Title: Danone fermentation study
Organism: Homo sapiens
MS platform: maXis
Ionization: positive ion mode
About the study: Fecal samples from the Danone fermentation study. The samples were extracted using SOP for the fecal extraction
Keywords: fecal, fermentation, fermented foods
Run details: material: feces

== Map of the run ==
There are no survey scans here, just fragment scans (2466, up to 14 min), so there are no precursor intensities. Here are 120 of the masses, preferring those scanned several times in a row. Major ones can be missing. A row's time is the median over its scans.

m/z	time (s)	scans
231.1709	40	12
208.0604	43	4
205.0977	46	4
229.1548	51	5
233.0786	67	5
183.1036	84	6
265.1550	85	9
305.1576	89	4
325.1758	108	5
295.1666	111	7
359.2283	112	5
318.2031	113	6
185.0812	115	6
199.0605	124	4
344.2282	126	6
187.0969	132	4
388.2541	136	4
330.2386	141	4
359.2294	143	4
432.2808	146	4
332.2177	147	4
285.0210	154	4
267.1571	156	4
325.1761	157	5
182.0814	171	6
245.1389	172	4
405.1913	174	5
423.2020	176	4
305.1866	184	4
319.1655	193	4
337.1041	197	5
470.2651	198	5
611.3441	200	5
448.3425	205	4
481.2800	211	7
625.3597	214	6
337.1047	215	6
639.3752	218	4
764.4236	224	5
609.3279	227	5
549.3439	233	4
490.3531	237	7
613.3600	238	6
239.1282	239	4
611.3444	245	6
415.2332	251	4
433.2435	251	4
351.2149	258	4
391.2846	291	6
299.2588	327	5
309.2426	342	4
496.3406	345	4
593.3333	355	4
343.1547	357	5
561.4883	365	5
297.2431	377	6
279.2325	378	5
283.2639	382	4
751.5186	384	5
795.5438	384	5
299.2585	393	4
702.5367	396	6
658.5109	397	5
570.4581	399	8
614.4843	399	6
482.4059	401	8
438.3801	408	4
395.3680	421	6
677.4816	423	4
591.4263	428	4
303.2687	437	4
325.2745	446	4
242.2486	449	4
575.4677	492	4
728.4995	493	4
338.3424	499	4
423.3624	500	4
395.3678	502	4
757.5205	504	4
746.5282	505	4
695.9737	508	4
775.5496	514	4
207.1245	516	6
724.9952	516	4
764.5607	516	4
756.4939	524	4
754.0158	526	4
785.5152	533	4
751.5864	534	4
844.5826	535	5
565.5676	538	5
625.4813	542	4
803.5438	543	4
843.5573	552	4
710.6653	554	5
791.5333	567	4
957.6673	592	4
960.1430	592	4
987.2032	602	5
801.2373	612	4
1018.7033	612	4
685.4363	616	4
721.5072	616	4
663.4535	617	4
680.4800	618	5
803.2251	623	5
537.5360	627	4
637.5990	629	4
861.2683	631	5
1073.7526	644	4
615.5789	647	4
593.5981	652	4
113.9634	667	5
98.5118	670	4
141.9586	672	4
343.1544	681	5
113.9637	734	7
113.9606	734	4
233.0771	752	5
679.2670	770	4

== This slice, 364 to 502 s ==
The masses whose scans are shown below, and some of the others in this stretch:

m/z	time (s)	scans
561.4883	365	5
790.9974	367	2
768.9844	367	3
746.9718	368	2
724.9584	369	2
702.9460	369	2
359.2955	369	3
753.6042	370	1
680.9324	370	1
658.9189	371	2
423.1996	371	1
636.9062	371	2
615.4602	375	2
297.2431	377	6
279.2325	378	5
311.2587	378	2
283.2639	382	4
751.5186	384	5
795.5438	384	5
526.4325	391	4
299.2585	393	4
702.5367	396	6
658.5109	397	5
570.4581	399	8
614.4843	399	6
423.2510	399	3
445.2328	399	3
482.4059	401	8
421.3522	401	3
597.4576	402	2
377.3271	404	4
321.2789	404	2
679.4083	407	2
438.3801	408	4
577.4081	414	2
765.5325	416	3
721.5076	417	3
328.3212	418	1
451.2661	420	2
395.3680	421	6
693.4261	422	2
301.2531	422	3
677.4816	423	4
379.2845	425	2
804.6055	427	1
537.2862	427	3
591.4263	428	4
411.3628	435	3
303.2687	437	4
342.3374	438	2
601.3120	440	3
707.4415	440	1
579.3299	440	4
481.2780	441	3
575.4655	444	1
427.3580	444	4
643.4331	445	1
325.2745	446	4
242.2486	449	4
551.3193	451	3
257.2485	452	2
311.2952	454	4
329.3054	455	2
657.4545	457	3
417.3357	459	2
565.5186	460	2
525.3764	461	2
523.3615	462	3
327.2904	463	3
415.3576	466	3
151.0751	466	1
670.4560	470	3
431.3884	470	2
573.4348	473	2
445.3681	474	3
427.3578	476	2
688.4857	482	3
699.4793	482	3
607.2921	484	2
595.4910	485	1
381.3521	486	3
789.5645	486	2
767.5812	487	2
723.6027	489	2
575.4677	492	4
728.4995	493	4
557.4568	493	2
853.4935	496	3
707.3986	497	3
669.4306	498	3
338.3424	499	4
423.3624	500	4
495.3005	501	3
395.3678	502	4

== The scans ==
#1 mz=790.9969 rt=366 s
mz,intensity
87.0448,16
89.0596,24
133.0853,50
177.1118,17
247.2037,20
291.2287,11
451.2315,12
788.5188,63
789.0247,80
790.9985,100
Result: By mass alone: 89.0596 C4H9O2+, 87.0448 C4H7O2+.

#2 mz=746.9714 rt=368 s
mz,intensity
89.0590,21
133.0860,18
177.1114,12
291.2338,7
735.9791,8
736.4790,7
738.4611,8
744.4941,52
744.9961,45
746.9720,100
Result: By mass alone: 133.0860 C6H13O3+, 89.0590 C4H9O2+.

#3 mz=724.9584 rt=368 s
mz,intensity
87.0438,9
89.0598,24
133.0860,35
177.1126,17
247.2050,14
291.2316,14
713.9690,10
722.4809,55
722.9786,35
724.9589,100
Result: By mass alone: 133.0860 C6H13O3+, 89.0598 C4H9O2+, 87.0438 C4H7O2+.

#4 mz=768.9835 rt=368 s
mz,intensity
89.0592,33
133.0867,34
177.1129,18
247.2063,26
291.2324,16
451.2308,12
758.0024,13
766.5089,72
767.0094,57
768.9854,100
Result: By mass alone: 89.0592 C4H9O2+.

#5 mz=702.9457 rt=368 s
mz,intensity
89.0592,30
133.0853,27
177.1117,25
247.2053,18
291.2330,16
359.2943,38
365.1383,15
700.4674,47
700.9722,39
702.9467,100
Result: By mass alone: 89.0592 C4H9O2+.

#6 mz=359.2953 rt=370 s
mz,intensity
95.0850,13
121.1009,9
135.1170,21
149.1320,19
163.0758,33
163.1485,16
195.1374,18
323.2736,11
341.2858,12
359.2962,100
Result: [M+H-H2O]+ of C24H40O3; best candidate, uncertain: Lithocholic acid, CC(CCC(=O)O)C1CCC2C3CCC4CC(O)CCC4(C)C3CCC12C. (p = 0.53). Class: Steroids and steroid derivatives.
Assigned peaks:
359.2962 = precursor
323.2736 = C24H35+ (loss of 2 H2O)
195.1374 = C12H19O2+ (loss of C12H20)
163.1485 = C12H19+ (loss of C12H20O2)
163.0758 = C10H11O2+ (loss of C14H28)
149.1320 = C11H17+
135.1170 = C10H15+
121.1009 = C9H13+
95.0850 = C7H11+
Structure candidates for C24H40O3 [M+H-H2O]+, most likely first:
Lithocholic acid, CC(CCC(=O)O)C1CCC2C3CCC4CC(O)CCC4(C)C3CCC12C 0.53
CC(CCC(=O)O)C1CCC2C3CCC4(O)CCCCC4(C)C3CCC12C 0.04
CC(CCC(=O)O)C1CCC2C3CCC4CCCC(O)C4(C)C3CCC12C 0.04
something else 0.39

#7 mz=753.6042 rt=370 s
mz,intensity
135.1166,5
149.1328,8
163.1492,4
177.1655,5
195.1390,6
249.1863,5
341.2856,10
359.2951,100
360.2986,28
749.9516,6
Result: Appears at about the same time as scan 6, and together they fit one molecule, C24H40O3, as [M+H-H2O]+ there and [2M+H]+ here. That would make the ion C48H81O6+.
Assigned peaks:
359.2951 = C24H39O2+
149.1328 = C11H17+
135.1166 = C10H15+

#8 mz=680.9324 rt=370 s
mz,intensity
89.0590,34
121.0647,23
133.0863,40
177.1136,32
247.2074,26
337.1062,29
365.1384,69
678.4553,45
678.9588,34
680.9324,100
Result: By mass alone: 133.0863 C6H13O3+, 121.0647 C8H9O+, 89.0590 C4H9O2+.

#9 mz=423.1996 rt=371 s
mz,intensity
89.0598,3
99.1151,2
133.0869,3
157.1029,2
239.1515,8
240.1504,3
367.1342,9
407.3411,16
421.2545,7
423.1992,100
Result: Ion formula probably C20H32NaO8+.

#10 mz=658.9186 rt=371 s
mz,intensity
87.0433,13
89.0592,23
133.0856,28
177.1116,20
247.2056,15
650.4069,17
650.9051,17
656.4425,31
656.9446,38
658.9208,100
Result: By mass alone: 89.0592 C4H9O2+, 87.0433 C4H7O2+.

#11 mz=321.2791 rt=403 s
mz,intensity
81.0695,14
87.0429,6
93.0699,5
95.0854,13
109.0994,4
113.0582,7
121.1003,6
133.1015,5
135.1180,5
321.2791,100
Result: Composition C21H37O2+; not identified further. (p = 1.00).
Assigned peaks:
321.2791 = precursor
133.1015 = C10H13+ (loss of C11H24O2)
121.1003 = C9H13+
95.0854 = C7H11+
93.0699 = C7H9+
81.0695 = C6H9+

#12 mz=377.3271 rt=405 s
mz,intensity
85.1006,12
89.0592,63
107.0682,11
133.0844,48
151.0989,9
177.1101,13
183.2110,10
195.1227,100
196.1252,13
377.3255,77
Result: Ion C21H45O5+, likely [M+H]+ of C21H44O5; structure open. (p = 0.97). Class: Organooxygen compounds.
Assigned peaks:
377.3255 = precursor
195.1227 = C8H19O5+ (loss of C13H26)
183.2110 = C13H27+ (loss of C8H18O5)
85.1006 = C6H13+
Structure candidates for C21H44O5 [M+H]+, most likely first:
2-[2-[2-(2-tridecoxyethoxy)ethoxy]ethoxy]ethanol, CCCCCCCCCCCCCOCCOCCOCCOCCO 0.43
2-[2-[2-[2-(11-methyldodecoxy)ethoxy]ethoxy]ethoxy]ethanol, CC(C)CCCCCCCCCCOCCOCCOCCOCCO 0.05
something else 0.52

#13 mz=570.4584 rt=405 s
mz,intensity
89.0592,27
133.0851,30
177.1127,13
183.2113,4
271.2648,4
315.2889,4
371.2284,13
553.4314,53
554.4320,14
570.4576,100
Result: Ion C29H64NO9+, likely [M+NH4]+ of C29H60O9; structure open. (p = 0.96). Class: Organooxygen compounds.
Assigned peaks:
570.4576 = precursor
553.4314 = C29H61O9+ (loss of NH3)
371.2284 = C16H35O9+ (loss of C13H29N)
183.2113 = C13H27+
177.1127 = C8H17O4+
133.0851 = C6H13O3+
89.0592 = C4H9O2+
Structure candidates for C29H60O9 [M+NH4]+, most likely first:
CCCCCCCCCCCCCOCCOCCOCCOCCOCCOCCOCCOCCO 0.33
CC(C)CCCCCCCCCCOCCOCCOCCOCCOCCOCCOCCOCCO 0.07
something else 0.60

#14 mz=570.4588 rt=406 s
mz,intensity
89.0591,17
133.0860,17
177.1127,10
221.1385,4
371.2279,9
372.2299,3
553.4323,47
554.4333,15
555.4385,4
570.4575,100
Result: Ion C29H64NO9+, likely [M+NH4]+ of C29H60O9; structure open. (p = 0.97). Class: Organooxygen compounds.
Assigned peaks:
570.4575 = precursor
553.4323 = C29H61O9+ (loss of NH3)
371.2279 = C16H35O9+ (loss of C13H29N)
221.1385 = C10H21O5+
177.1127 = C8H17O4+
133.0860 = C6H13O3+
89.0591 = C4H9O2+
Structure candidates for C29H60O9 [M+NH4]+, most likely first:
CCCCCCCCCCCCCOCCOCCOCCOCCOCCOCCOCCOCCO 0.33
CC(C)CCCCCCCCCCOCCOCCOCCOCCOCCOCCOCCOCCO 0.07
something else 0.60

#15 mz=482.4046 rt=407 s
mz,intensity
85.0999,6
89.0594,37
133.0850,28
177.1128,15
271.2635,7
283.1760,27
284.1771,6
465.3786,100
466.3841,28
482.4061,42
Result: Ion C25H56NO7+, likely [M+NH4]+ of C25H52O7; structure open. (p = 0.90). Class: Organooxygen compounds.
Assigned peaks:
482.4061 = precursor
465.3786 = C25H53O7+ (loss of NH3)
283.1760 = C12H27O7+ (loss of C13H29N)
Structure candidates for C25H52O7 [M+NH4]+, most likely first:
CCCCCCCCCCCCCOCCOCCOCCOCCOCCOCCO 0.33
CC(C)CCCCCCCCCCOCCOCCOCCOCCOCCOCCO 0.15
something else 0.52

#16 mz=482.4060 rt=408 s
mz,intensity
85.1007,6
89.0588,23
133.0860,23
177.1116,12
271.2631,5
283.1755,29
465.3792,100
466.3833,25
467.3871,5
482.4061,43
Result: Ion C25H56NO7+, likely [M+NH4]+ of C25H52O7; structure open. (p = 0.90). Class: Organooxygen compounds.
Assigned peaks:
482.4061 = precursor
465.3792 = C25H53O7+ (loss of NH3)
283.1755 = C12H27O7+ (loss of C13H29N)
85.1007 = C6H13+
Structure candidates for C25H52O7 [M+NH4]+, most likely first:
CCCCCCCCCCCCCOCCOCCOCCOCCOCCOCCO 0.33
CC(C)CCCCCCCCCCOCCOCCOCCOCCOCCOCCO 0.15
something else 0.52

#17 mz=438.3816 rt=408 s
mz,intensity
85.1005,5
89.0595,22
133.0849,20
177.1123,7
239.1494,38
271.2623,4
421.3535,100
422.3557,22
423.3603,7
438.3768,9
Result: Ion C23H52NO6+, likely [M+NH4]+ of C23H48O6; structure open. (p = 0.97). Class: Organooxygen compounds.
Assigned peaks:
438.3768 = precursor
421.3535 = C23H49O6+ (loss of NH3)
239.1494 = C10H23O6+ (loss of C13H29N)
85.1005 = C6H13+
Structure candidates for C23H48O6 [M+NH4]+, most likely first:
2-[2-[2-[2-(2-tridecoxyethoxy)ethoxy]ethoxy]ethoxy]ethanol, CCCCCCCCCCCCCOCCOCCOCCOCCOCCO 0.37
CCCCCCCCCCC(C)COCCOCCOCCOCCOCCO (in silico) 0.03
something else 0.60

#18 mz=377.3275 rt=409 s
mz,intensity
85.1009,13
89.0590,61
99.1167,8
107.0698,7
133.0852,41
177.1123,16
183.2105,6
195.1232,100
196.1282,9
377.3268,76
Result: Composition C21H45O5+; not identified further. (p = 1.00). Class: Organooxygen compounds.
Assigned peaks:
377.3268 = precursor
195.1232 = C8H19O5+ (loss of C13H26)
183.2105 = C13H27+ (loss of C8H18O5)
107.0698 = C4H11O3+
99.1167 = C7H15+
85.1009 = C6H13+

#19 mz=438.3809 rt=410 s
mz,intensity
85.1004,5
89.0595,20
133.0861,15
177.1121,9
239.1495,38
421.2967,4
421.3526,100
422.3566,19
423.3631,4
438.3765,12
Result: Ion C23H52NO6+, likely [M+NH4]+ of C23H48O6; structure open. (p = 0.96). Class: Organooxygen compounds.
Assigned peaks:
438.3765 = precursor
421.3526 = C23H49O6+ (loss of NH3)
239.1495 = C10H23O6+ (loss of C13H29N)
85.1004 = C6H13+
Structure candidates for C23H48O6 [M+NH4]+, most likely first:
2-[2-[2-[2-(2-tridecoxyethoxy)ethoxy]ethoxy]ethoxy]ethanol, CCCCCCCCCCCCCOCCOCCOCCOCCOCCO 0.37
CCCCCCCCCCC(C)COCCOCCOCCOCCOCCO (in silico) 0.03
something else 0.60

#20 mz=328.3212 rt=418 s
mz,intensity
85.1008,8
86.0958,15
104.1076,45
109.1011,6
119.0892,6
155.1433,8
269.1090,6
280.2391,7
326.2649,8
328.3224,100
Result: Composition C20H42NO2+; not identified further. (p = 0.98).
Assigned peaks:
328.3224 = precursor
155.1433 = C10H19O+ (loss of C10H23NO)
109.1011 = C8H13+
104.1076 = C5H14NO+
86.0958 = C5H12N+
85.1008 = C6H13+

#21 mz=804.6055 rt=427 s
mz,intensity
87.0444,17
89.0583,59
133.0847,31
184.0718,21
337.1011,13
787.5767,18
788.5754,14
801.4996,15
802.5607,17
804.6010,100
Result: Precursor loses NH3 to 787.5767. By mass alone: 87.0444 C4H7O2+.

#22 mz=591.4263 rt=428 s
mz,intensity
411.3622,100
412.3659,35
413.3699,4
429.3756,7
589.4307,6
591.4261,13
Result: Ion C35H59O7+, likely [M+H]+ of C35H58O7; structure open. (p = 0.95).
Assigned peaks:
591.4261 = precursor
411.3622 = C29H47O+ (loss of C6H12O6)
Structure candidates for C35H58O7 [M+H]+, most likely first:
CCC(CCC(C)C1CCC2C3C(=O)C=C4CC(OC5OC(CO)C(O)C(O)C5O)CCC4(C)C3CCC12C)C(C)C 0.47
something else 0.53

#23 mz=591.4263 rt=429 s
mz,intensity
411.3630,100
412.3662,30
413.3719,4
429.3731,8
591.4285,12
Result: Ion C35H59O7+, likely [M+H]+ of C35H58O7; structure open. (p = 0.95).
Assigned peaks:
591.4285 = precursor
429.3731 = C29H49O2+ (loss of C6H10O5)
411.3630 = C29H47O+ (loss of C6H12O6)
Structure candidates for C35H58O7 [M+H]+, most likely first:
CCC(CCC(C)C1CCC2C3C(=O)C=C4CC(OC5OC(CO)C(O)C(O)C5O)CCC4(C)C3CCC12C)C(C)C 0.47
something else 0.53

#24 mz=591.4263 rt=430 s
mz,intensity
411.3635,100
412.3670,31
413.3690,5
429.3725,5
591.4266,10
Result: Ion C35H59O7+, likely [M+H]+ of C35H58O7; structure open. (p = 0.95).
Assigned peaks:
429.3725 = C29H49O2+ (loss of C6H10O5)
411.3635 = C29H47O+ (loss of C6H12O6)
Structure candidates for C35H58O7 [M+H]+, most likely first:
CCC(CCC(C)C1CCC2C3C(=O)C=C4CC(OC5OC(CO)C(O)C(O)C5O)CCC4(C)C3CCC12C)C(C)C 0.47
something else 0.53

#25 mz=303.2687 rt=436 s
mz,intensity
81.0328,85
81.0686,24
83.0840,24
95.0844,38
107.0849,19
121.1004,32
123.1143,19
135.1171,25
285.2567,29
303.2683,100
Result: Composition C21H35O+; not identified further. (p = 1.00).
Assigned peaks:
303.2683 = precursor
285.2567 = C21H33+ (loss of H2O)
135.1171 = C10H15+ (loss of C11H20O)
121.1004 = C9H13+ (loss of C12H22O)
107.0849 = C8H11+ (loss of C13H24O)
81.0328 = C5H5O+

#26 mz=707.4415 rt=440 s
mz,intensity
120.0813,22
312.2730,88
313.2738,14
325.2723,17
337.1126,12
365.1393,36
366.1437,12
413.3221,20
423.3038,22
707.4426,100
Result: By mass alone: 120.0813 C8H10N+.

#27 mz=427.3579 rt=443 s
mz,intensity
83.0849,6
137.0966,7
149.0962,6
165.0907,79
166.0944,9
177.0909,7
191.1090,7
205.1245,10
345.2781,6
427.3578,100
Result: Composition C29H47O2+; not identified further. (p = 0.94). Class: Prenol lipids.
Assigned peaks:
345.2781 = C23H37O2+ (loss of C6H10)
177.0909 = C11H13O2+
165.0907 = C10H13O2+
149.0962 = C10H13O+
137.0966 = C9H13O+
83.0849 = C6H11+
Structure candidates for C29H46O2 [M+H]+, most likely first:
CC(C)=CCCC(C)=CCCC(C)CCCC1(C)CCc2c(C)c(O)c(C)c(C)c2O1 0.47
something else 0.53

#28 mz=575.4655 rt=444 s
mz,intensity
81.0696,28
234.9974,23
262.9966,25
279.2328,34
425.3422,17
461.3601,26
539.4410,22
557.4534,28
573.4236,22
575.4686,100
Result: Precursor loses H2O to 557.4534. By mass alone: 81.0696 C6H9+. Formula candidates: C31H63N2O7+, score 0.19.

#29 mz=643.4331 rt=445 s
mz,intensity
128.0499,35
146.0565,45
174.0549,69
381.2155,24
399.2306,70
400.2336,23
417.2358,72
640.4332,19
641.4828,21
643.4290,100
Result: By mass alone: 128.0499 C9H6N+.

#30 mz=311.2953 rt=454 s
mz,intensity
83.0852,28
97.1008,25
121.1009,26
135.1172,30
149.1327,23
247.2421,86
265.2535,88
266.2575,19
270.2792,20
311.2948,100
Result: Composition C20H39O2+; not identified further. (p = 1.00). Class: Fatty Acyls. Possibly formed in the source.
Assigned peaks:
311.2948 = precursor
265.2535 = C18H33O+ (loss of C2H6O)
247.2421 = C18H31+
149.1327 = C11H17+
135.1172 = C10H15+
121.1009 = C9H13+
97.1008 = C7H13+
83.0852 = C6H11+

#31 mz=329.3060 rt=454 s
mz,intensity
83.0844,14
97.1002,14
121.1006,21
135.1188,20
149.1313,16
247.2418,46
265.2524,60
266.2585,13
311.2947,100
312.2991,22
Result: Ion C20H41O3+, likely [M+H]+ of C20H40O3; structure open. (p = 0.99). Class: Fatty Acyls.
Assigned peaks:
311.2947 = C20H39O2+ (loss of H2O)
265.2524 = C18H33O+
247.2418 = C18H31+
121.1006 = C9H13+
97.1002 = C7H13+
Structure candidates for C20H40O3 [M+H]+, most likely first:
ethyl 12-hydroxyoctadecanoate, CCCCCCC(O)CCCCCCCCCCC(=O)OCC 0.09
ethyl 10-hydroxyoctadecanoate, CCCCCCCCC(O)CCCCCCCCC(=O)OCC 0.07
ethyl 9-hydroxyoctadecanoate, CCCCCCCCCC(O)CCCCCCCC(=O)OCC 0.06
something else 0.78

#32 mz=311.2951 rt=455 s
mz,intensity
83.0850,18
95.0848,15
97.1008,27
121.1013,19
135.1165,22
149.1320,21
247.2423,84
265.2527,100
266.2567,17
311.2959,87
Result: Comes out with scan 31, and the two masses fit one molecule, C20H40O3, as [M+H]+ there and [M+H-H2O]+ here. That would make the ion C20H39O2+.
Assigned peaks:
311.2959 = precursor
265.2527 = C18H33O+ (loss of C2H6O)
247.2423 = C18H31+
149.1320 = C11H17+
135.1165 = C10H15+
121.1013 = C9H13+
97.1008 = C7H13+
95.0848 = C7H11+
83.0850 = C6H11+

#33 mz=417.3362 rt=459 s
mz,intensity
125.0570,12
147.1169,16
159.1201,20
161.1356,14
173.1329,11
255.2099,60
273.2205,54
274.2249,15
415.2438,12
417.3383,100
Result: Composition C27H45O3+; not identified further. (p = 1.00).
Assigned peaks:
417.3383 = precursor
273.2205 = C19H29O+ (loss of C8H16O2)
255.2099 = C19H27+ (loss of C8H18O3)
173.1329 = C13H17+
147.1169 = C11H15+
Structure candidates for C27H44O3 [M+H]+, most likely first:
Tigogenin, CC1CCC2(OC1)OC1CC3C4CCC5CC(O)CCC5(C)C4CCC3(C)C1C2C 0.26
CC1CCC2(OC1)OC1CC3C4CCC5CCC(O)CC5(C)C4CCC3(C)C1C2C 0.12
CC1=C(CCC(C)CO)OC2CC3C4CCC5CC(O)CCC5(C)C4CCC3(C)C12 0.09
CC1COC2(CC3C(CC4C5CCC6CC(O)CCC6(C)C5CCC34C)O2)C(C)C1 0.05
CC1CCC2(OC1)OC1CC3C4CCC5CCCCC5(C)C4CC(O)C3(C)C1C2C 0.04
something else 0.44

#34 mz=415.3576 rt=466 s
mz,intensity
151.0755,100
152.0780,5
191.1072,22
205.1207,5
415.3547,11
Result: Ion formula probably C28H47O2+. (p = 0.87). Class: Prenol lipids.
Assigned peaks:
415.3547 = precursor
191.1072 = C12H15O2+
151.0755 = C9H11O2+

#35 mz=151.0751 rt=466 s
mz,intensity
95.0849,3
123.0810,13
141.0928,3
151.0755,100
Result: Composition C9H11O2+; not identified further. (p = 1.00).
Assigned peaks:
151.0755 = precursor
123.0810 = C8H11O+ (loss of CO)
95.0849 = C7H11+ (loss of C2O2)

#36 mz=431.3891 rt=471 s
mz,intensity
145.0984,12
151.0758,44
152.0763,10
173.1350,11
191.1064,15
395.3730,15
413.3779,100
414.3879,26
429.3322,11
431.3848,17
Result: Composition C29H51O2+; not identified further. (p = 0.98).
Assigned peaks:
431.3848 = precursor
413.3779 = C29H49O+ (loss of H2O)
191.1064 = C12H15O2+
151.0758 = C9H11O2+

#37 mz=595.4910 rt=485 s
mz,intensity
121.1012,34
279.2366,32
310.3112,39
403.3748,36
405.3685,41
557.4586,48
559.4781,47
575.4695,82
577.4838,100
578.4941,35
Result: Ion formula probably C36H67O6+. This scan alone may not settle the call.

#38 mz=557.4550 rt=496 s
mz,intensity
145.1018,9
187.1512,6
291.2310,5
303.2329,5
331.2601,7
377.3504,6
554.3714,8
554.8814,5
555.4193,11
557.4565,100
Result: Ion formula probably C36H61O4+. This scan alone may not settle the call.

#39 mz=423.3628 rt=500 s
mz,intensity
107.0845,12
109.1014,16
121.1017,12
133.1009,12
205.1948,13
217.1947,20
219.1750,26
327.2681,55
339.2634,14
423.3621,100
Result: Ion formula probably C30H47O+. (p = 0.88).
Assigned peaks:
423.3621 = precursor
327.2681 = C23H35O+ (loss of C7H12)
219.1750 = C15H23O+
217.1947 = C16H25+
205.1948 = C15H25+
133.1009 = C10H13+
121.1017 = C9H13+
109.1014 = C8H13+
107.0845 = C8H11+

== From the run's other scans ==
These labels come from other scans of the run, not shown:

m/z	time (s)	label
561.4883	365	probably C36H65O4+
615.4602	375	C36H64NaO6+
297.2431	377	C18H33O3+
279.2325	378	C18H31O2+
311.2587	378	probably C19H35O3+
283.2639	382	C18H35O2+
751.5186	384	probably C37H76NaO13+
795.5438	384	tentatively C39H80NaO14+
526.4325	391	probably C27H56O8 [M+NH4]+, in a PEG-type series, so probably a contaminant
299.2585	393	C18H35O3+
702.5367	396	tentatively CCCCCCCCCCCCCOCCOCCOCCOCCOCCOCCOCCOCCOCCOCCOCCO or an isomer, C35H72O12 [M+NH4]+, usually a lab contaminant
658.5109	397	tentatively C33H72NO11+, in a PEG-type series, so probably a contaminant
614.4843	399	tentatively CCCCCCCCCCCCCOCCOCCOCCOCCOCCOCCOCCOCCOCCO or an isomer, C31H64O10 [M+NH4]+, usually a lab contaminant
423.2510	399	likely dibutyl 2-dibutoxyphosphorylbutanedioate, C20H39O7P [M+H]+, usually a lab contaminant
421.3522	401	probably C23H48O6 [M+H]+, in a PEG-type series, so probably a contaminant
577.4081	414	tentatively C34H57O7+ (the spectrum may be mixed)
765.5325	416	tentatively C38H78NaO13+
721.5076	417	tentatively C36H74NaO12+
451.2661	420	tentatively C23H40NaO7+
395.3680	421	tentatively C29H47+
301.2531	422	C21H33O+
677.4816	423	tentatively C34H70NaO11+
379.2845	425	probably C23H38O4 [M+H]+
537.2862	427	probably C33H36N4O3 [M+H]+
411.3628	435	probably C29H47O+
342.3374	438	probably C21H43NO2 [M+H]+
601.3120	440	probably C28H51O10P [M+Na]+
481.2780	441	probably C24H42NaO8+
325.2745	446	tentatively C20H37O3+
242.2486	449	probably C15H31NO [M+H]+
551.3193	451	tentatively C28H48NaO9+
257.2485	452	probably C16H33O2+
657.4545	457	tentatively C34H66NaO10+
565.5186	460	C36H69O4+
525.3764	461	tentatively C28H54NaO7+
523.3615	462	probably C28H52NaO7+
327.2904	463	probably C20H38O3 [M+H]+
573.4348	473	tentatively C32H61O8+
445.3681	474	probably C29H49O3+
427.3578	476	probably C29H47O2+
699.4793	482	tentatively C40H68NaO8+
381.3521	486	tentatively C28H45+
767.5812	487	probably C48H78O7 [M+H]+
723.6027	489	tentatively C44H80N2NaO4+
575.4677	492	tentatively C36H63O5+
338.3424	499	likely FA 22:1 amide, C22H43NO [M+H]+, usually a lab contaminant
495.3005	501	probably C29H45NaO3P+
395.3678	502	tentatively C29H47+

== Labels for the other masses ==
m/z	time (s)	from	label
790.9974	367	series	likely an ethoxylated polymer, one of a series 44.026 Da apart in neutral mass
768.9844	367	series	likely an ethoxylated polymer, one of a series 44.026 Da apart in neutral mass
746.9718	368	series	likely an ethoxylated polymer, one of a series 44.026 Da apart in neutral mass
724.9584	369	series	likely an ethoxylated polymer, one of a series 44.026 Da apart in neutral mass
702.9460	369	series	likely an ethoxylated polymer, one of a series 44.026 Da apart in neutral mass
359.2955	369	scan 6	tentatively Lithocholic acid, C24H40O3 [M+H-H2O]+
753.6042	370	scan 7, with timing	probably [2M+H]+ of the molecule that gives 359.2955 (tentatively Lithocholic acid)
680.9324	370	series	likely an ethoxylated polymer, one of a series 44.026 Da apart in neutral mass
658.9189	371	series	likely an ethoxylated polymer, one of a series 44.026 Da apart in neutral mass
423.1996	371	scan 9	tentatively C20H32NaO8+
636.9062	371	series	likely an ethoxylated polymer, one of a series 44.026 Da apart in neutral mass
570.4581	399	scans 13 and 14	probably C29H60O9 [M+NH4]+, in a PEG-type series, so probably a contaminant
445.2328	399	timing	probably [M+Na]+ of the molecule that gives 423.2510 (likely dibutyl 2-dibutoxyphosphorylbutanedioate), usually a lab contaminant
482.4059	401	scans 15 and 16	probably C25H52O7 [M+NH4]+, in a PEG-type series, so probably a contaminant
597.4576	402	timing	probably [M+H]+ of the molecule that gives 614.4843 (tentatively CCCCCCCCCCCCCOCCOCCOCCOCCOCCOCCOCCOCCOCCO or an isomer), usually a lab contaminant
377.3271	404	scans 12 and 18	probably C21H44O5 [M+H]+, in a PEG-type series, so probably a contaminant
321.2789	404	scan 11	C21H37O2+
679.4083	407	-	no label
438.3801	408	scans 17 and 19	probably C23H48O6 [M+NH4]+, in a PEG-type series, so probably a contaminant
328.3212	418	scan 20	C20H42NO2+
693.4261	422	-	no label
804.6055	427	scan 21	no label
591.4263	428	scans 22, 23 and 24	probably C35H58O7 [M+H]+
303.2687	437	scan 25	C21H35O+
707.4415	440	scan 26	no label
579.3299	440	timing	probably [M+H]+ of the molecule that gives 601.3120 (C28H51O10P)
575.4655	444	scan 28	no label
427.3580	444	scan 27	C29H47O2+
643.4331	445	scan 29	no label
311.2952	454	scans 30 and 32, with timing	probably [M+H-H2O]+ of the molecule that gives 329.3054 (C20H40O3)
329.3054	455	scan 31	probably C20H40O3 [M+H]+
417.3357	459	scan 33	C27H45O3+
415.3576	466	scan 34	tentatively C28H47O2+
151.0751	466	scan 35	C9H11O2+
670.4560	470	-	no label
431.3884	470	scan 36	C29H51O2+
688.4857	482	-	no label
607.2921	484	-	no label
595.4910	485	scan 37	tentatively C36H67O6+
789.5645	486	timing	probably [M+Na]+ of the molecule that gives 767.5812 (C48H78O7)
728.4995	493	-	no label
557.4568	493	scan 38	tentatively C36H61O4+
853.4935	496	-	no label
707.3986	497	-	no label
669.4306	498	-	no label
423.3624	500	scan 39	tentatively C30H47O+

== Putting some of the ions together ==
- At 369 s, 2 masses probably come from one molecule, tentatively Lithocholic acid (C24H40O3): 359.2955 [M+H-H2O]+ and 753.6042 [2M+H]+.
- At 399 s, 2 masses probably come from one molecule, tentatively CCCCCCCCCCCCCOCCOCCOCCOCCOCCOCCOCCOCCOCCO or an isomer (C31H64O10), usually a lab contaminant: 614.4843 [M+NH4]+ and 597.4576 [M+H]+.
- At 399 s, 2 masses probably come from one molecule, likely dibutyl 2-dibutoxyphosphorylbutanedioate (C20H39O7P), usually a lab contaminant: 423.2510 [M+H]+ and 445.2328 [M+Na]+.
- At 440 s, 2 masses probably come from one molecule, C28H51O10P: 601.3120 [M+Na]+ and 579.3299 [M+H]+.
- At 455 s, 2 masses probably come from one molecule, C20H40O3: 329.3054 [M+H]+ and 311.2952 [M+H-H2O]+.
- At 487 s, 2 masses probably come from one molecule, C48H78O7: 767.5812 [M+H]+ and 789.5645 [M+Na]+.